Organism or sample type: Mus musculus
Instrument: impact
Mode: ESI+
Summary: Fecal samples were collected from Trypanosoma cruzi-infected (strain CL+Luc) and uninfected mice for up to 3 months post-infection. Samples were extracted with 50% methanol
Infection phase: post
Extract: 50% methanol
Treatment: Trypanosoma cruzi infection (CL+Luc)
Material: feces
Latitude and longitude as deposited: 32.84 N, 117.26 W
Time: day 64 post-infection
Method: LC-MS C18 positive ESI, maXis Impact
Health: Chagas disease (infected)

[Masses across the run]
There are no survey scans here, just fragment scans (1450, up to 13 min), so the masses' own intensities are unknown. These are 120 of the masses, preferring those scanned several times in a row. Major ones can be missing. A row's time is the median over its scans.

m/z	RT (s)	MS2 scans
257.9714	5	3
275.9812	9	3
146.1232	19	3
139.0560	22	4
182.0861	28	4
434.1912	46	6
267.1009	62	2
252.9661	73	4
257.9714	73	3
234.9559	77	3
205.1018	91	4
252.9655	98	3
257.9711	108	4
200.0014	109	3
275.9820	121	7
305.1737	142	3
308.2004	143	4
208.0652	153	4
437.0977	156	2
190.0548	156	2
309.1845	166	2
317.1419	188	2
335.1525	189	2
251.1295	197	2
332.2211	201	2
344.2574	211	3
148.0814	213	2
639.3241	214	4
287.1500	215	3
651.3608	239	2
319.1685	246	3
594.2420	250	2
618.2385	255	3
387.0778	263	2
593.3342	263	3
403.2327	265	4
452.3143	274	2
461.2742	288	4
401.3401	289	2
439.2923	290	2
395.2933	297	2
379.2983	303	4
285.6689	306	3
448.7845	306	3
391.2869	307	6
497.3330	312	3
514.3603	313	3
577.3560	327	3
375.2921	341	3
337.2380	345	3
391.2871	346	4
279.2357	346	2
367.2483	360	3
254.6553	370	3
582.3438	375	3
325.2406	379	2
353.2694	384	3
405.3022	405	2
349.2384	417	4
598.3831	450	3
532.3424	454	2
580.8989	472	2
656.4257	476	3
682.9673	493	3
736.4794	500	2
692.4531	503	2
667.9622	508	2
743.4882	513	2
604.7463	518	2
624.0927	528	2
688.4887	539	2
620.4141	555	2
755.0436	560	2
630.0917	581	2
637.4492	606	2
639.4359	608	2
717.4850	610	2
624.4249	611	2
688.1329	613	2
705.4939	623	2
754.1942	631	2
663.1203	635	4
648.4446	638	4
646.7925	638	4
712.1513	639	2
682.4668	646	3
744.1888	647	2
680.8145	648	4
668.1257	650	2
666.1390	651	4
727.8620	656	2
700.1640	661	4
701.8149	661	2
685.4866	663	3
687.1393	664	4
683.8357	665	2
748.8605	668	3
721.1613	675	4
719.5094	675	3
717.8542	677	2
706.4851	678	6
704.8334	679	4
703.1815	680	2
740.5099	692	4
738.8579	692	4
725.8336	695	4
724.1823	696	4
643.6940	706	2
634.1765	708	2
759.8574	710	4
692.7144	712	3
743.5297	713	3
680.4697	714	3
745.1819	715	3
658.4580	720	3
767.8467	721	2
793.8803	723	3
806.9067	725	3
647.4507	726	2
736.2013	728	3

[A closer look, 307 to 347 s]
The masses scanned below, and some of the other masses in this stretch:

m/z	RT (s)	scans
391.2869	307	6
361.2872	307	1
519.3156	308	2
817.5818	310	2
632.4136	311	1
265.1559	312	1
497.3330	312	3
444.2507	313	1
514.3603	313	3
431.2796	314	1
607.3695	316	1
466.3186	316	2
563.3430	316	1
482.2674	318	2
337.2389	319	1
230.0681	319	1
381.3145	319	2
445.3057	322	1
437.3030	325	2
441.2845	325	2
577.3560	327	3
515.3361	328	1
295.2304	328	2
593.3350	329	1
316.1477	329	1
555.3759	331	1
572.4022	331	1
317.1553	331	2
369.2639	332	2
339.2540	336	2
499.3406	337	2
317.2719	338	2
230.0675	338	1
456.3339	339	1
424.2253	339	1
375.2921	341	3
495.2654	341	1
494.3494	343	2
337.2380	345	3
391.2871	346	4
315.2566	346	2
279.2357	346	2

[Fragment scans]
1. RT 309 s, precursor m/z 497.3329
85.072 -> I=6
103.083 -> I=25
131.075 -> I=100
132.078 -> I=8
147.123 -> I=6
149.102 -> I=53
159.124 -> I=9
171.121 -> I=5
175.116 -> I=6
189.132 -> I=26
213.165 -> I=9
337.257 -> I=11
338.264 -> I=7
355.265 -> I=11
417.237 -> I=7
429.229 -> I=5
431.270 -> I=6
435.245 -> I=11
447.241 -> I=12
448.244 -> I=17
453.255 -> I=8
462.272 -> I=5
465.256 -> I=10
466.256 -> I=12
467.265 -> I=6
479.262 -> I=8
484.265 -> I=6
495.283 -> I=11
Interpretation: Tentative composition C24H49O10+. This ion alone may not settle the call. Some main peaks are unassigned, so the spectrum may be mixed.

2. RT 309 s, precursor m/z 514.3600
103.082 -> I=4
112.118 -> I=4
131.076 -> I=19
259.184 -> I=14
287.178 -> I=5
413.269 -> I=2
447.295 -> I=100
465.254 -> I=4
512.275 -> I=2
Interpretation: C24H52NO10+; most likely C24H48O10 as [M+NH4]+. No structure assigned. A better scan would help confirm this.
Peak formulas, by exact mass: 447.295 C23H43O8+
Ranked candidates for C24H48O10 [M+NH4]+: CC(O)COC(C)COC(C)COC(C)COC(C)COC(C)COC(C)COC(C)C(=O)O (in silico): 0.13 | something else: 0.87

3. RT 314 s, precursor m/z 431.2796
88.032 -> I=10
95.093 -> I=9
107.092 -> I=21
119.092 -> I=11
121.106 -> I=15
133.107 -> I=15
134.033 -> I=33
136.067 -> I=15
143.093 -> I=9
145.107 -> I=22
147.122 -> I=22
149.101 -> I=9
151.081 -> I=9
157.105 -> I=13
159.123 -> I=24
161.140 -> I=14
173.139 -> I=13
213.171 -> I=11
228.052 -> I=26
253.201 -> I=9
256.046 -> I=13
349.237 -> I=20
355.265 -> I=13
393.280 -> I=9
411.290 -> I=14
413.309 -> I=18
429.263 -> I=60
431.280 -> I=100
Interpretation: The ion is C24H40NaO5+. A better scan would help confirm this.

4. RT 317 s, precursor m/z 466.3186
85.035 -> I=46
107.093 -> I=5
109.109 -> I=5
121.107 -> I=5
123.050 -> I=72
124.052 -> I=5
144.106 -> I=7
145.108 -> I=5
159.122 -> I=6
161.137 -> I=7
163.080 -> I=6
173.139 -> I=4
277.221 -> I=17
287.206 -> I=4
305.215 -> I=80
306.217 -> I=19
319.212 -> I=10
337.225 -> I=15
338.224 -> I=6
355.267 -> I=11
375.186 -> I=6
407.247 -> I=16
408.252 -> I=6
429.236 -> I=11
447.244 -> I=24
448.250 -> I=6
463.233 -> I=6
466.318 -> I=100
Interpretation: C26H44NO6+; most likely C26H43NO6 as [M+H]+. No structure assigned.

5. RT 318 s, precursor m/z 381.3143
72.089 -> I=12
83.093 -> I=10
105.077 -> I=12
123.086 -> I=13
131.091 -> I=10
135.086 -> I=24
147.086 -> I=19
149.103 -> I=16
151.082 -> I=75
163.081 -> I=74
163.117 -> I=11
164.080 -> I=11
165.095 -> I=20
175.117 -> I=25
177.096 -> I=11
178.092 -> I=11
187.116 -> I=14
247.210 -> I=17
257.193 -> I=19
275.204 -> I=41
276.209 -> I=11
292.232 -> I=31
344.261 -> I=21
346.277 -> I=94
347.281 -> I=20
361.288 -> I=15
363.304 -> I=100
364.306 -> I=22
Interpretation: Tentative composition C22H41N2O3+. Some main peaks are unassigned, so the spectrum may be mixed.

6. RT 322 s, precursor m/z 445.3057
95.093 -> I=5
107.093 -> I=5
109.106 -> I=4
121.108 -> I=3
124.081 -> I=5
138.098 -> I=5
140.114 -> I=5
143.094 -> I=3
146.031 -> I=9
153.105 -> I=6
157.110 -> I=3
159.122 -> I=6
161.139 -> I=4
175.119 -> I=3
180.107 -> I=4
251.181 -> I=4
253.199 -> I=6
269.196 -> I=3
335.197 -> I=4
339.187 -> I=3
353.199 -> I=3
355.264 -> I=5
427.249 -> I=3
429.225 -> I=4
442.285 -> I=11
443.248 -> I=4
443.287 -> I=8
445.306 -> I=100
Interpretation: Tentative composition C24H42N2NaO4+. This ion alone may not settle the call.

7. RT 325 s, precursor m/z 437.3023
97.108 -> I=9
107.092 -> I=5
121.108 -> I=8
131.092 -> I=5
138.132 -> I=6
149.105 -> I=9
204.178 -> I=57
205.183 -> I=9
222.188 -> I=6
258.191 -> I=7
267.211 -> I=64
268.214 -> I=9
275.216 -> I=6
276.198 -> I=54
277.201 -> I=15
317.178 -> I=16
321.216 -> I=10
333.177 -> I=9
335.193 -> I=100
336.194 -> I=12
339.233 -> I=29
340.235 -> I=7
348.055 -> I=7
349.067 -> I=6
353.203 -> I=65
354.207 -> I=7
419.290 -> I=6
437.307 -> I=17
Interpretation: The ion is C27H42NaO3+. This ion alone may not settle the call. Some main peaks are unassigned, so the spectrum may be mixed.

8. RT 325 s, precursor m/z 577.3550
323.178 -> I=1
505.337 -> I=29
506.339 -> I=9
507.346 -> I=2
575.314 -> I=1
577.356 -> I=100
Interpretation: C27H54NaO11+; most likely C27H54O11 as [M+Na]+. No structure assigned. This ion alone may not settle the call.

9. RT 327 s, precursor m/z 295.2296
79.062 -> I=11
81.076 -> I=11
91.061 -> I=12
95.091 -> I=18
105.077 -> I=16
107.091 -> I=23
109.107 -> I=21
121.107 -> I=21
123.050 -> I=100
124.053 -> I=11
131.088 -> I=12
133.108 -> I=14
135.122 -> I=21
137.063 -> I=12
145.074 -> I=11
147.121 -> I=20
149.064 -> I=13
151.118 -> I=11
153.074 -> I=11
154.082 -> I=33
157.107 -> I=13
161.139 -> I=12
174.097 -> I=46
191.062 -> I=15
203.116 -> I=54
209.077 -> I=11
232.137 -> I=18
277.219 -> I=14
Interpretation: Losses from the precursor: H2O to 277.219. No confident formula. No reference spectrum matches.

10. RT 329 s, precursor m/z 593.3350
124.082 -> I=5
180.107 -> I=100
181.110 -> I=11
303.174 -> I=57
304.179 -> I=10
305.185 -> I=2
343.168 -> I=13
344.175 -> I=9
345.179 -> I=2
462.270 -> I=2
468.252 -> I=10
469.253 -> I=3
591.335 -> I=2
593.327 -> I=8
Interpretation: The ion is C33H45N4O6+.

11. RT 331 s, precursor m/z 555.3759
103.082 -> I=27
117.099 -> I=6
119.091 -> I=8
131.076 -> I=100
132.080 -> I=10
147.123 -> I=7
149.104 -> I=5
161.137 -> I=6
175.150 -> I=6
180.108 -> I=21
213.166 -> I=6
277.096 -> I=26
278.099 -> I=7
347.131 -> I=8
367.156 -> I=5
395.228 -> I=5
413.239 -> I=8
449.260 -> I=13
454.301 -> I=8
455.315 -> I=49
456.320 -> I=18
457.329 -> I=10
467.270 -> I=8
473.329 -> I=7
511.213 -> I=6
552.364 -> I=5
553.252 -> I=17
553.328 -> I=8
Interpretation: Elutes with scan 8, and the two masses fit one molecule, C27H54O11, as [M+Na]+ there and [M+H]+ here. So this ion is probably C27H55O11+.

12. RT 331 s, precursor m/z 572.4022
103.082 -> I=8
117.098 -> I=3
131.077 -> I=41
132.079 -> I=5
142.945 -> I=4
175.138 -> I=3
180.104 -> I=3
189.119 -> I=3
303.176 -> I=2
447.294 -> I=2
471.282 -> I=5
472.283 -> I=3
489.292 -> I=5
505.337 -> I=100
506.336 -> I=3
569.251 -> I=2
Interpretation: Appears at about the same time as scan 8, and together they fit one molecule, C27H54O11, as [M+Na]+ there and [M+NH4]+ here. That would make the ion C27H58NO11+.
Peak formulas, by exact mass: 505.337 C26H49O9+ | 471.282 C21H43O11+
Ranked candidates for C27H54O11 [M+NH4]+: CC(O)COC(C)COC(C)COC(C)COC(C)COC(C)COC(C)COC(C)COC(C)C(=O)O (in silico): 0.19 | CC(O)COC(C)COC(C)COC(C)C(=O)OC(C)COC(C)COC(C)COC(C)COC(C)CO: 0.06 | CC(O)COC(C)COC(C)COC(C)COC(C)COC(C)COC(C)COC(C)COCCC(=O)O: 0.03 | something else: 0.72

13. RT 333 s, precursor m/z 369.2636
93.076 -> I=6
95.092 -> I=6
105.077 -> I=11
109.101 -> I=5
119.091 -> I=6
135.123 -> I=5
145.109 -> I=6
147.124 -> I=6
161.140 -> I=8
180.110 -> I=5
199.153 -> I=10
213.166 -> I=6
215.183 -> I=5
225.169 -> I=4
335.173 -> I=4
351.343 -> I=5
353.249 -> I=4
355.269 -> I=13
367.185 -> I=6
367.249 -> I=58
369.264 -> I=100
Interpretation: Tentative composition C21H37O5+. A better scan would help confirm this.

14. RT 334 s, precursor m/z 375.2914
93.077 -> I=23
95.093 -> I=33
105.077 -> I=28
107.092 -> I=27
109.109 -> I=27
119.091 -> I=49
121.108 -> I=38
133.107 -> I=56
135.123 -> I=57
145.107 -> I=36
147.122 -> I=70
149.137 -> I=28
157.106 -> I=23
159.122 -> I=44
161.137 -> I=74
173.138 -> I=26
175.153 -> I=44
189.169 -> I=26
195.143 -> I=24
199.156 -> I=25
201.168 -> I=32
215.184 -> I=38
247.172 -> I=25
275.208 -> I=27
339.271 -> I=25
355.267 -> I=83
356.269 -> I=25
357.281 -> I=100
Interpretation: The ion is C24H39O3+. Some main peaks are unassigned, so the spectrum may be mixed.

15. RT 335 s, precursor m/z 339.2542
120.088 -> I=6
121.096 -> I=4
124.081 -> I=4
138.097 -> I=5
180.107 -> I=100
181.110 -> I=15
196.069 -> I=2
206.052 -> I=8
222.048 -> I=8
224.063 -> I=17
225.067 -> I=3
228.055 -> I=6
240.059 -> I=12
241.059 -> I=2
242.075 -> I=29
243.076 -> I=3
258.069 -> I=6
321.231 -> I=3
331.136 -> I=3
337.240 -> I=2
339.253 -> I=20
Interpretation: Tentative composition C18H36NaO4+. This ion alone may not settle the call. Some main peaks are unassigned, so the spectrum may be mixed.

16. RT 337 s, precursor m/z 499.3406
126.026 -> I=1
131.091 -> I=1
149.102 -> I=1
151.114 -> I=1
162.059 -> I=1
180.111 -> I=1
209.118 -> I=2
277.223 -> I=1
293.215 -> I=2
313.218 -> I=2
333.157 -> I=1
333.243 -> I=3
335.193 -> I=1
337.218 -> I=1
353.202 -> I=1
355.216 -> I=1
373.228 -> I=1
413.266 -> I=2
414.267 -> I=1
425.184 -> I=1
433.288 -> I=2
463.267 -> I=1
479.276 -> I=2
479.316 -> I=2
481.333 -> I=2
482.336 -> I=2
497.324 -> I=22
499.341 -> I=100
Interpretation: Tentative composition C29H48NaO5+. A better scan would help confirm this.

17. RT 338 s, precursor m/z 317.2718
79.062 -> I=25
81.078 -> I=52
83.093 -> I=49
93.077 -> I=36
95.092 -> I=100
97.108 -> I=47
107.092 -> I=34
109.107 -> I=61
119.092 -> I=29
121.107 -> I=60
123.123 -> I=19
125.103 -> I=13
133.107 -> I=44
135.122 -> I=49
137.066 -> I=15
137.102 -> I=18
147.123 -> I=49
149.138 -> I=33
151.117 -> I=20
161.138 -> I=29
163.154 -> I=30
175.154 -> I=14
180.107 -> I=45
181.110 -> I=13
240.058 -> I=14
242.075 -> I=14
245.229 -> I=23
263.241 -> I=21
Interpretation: C18H37O4+; most likely C18H36O4 as [M+H]+. No structure assigned. Some main peaks are unassigned, so the spectrum may be mixed.

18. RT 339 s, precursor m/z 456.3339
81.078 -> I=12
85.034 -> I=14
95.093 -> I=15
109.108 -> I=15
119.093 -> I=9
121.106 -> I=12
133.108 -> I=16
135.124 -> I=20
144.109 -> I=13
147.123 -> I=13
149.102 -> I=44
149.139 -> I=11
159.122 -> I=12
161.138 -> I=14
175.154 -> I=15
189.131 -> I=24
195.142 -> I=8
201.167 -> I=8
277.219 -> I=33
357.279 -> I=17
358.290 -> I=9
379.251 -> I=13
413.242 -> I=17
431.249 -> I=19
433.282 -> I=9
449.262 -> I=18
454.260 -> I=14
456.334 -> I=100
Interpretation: The ion is C25H46NO6+. A better scan would help confirm this.

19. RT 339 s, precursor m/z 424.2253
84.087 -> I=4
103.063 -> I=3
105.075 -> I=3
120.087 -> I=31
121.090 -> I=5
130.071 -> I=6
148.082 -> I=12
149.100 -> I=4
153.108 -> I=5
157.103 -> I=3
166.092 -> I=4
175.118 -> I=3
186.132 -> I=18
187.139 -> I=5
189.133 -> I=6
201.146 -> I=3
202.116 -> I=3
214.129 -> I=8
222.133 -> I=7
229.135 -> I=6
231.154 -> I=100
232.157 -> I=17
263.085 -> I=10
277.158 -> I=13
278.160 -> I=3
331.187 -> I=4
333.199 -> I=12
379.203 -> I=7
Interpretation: The ion is C24H30N3O4+. A better scan would help confirm this. Some main peaks are unassigned, so the spectrum may be mixed.

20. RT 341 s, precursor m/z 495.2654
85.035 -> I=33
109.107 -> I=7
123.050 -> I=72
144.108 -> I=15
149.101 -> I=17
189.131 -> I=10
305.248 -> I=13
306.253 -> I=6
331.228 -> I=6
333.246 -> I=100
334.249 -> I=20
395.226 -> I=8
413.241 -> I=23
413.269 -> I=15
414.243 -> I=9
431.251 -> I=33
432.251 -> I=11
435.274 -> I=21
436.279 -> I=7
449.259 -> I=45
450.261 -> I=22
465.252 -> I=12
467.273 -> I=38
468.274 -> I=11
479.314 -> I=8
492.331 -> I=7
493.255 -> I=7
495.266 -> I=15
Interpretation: Losses from the precursor: CO to 467.273, CH2O2 to 449.259, CH2O2 + H2O to 431.251. No confident formula. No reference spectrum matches.

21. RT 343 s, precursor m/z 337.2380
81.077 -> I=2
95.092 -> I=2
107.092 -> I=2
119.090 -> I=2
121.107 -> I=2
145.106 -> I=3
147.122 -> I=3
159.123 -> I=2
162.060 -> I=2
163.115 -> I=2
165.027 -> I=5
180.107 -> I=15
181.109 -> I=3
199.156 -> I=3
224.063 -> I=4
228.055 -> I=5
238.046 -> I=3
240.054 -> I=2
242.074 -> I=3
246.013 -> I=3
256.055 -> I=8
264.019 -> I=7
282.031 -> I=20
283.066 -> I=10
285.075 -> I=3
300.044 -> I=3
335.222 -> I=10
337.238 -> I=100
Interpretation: Tentative composition C20H33O4+. A better scan would help confirm this.

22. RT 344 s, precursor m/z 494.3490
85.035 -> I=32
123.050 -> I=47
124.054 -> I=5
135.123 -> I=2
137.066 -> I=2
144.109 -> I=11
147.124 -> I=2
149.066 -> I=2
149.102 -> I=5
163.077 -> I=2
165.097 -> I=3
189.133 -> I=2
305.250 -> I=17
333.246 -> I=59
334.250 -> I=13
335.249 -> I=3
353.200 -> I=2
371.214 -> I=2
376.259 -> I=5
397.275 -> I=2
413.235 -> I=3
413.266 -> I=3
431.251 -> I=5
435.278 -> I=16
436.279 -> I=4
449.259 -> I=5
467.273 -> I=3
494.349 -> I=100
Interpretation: Tentative composition C28H48NO6+. A better scan would help confirm this.

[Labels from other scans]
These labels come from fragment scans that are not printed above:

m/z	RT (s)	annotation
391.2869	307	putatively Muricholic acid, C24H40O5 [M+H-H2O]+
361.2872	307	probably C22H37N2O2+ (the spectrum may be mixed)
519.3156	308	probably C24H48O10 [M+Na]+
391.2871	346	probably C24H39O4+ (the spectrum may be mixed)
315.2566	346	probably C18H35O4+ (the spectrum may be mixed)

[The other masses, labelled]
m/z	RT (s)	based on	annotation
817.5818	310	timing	probably [2M+H]+ of the molecule that gives 391.2869 (putatively Muricholic acid)
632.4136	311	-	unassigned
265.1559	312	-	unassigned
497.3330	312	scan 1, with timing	probably [M+H]+ of the molecule that gives 519.3156 (C24H48O10)
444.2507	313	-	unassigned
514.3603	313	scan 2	probably C24H48O10 [M+NH4]+
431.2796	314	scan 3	probably C24H40NaO5+
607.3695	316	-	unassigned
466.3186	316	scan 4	probably C26H43NO6 [M+H]+
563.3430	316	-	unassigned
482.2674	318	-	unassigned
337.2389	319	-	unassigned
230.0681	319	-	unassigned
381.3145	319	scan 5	tentatively C22H41N2O3+ (the spectrum may be mixed)
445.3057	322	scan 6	tentatively C24H42N2NaO4+
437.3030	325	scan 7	probably C27H42NaO3+ (the spectrum may be mixed)
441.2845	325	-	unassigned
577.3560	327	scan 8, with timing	probably [M+Na]+ of the molecule that gives 572.4022 (C27H54O11)
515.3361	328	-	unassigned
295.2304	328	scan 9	unassigned
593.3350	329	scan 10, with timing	probably C33H45N4O6+, though it may just be [M+K]+ of the molecule that gives 572.4022 (C27H54O11)
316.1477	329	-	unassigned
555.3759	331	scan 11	tentatively C27H55O11+ (the spectrum may be mixed)
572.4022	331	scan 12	probably C27H54O11 [M+NH4]+
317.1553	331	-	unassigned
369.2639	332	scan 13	tentatively C21H37O5+
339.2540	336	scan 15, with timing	probably [M+Na]+ of the molecule that gives 317.2719 (C18H36O4)
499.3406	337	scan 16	tentatively C29H48NaO5+
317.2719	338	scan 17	probably C18H36O4 [M+H]+ (the spectrum may be mixed)
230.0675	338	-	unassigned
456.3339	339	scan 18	probably C25H46NO6+
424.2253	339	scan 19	probably C24H30N3O4+ (the spectrum may be mixed)
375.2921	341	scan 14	probably C24H39O3+ (the spectrum may be mixed)
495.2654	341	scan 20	unassigned
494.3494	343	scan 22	tentatively C28H48NO6+
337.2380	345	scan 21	tentatively C20H33O4+
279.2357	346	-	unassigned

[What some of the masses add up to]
- At 307 s, 2 masses probably come from one molecule, putatively Muricholic acid (C24H40O5): 391.2869 [M+H-H2O]+ and 817.5818 [2M+H]+.
- At 308 s, 2 masses probably come from one molecule, C24H48O10: 519.3156 [M+Na]+ and 497.3330 [M+H]+.
- At 331 s, 2 masses probably come from one molecule, C27H54O11: 572.4022 [M+NH4]+ and 577.3560 [M+Na]+.
- At 338 s, 2 masses probably come from one molecule, C18H36O4: 317.2719 [M+H]+ and 339.2540 [M+Na]+.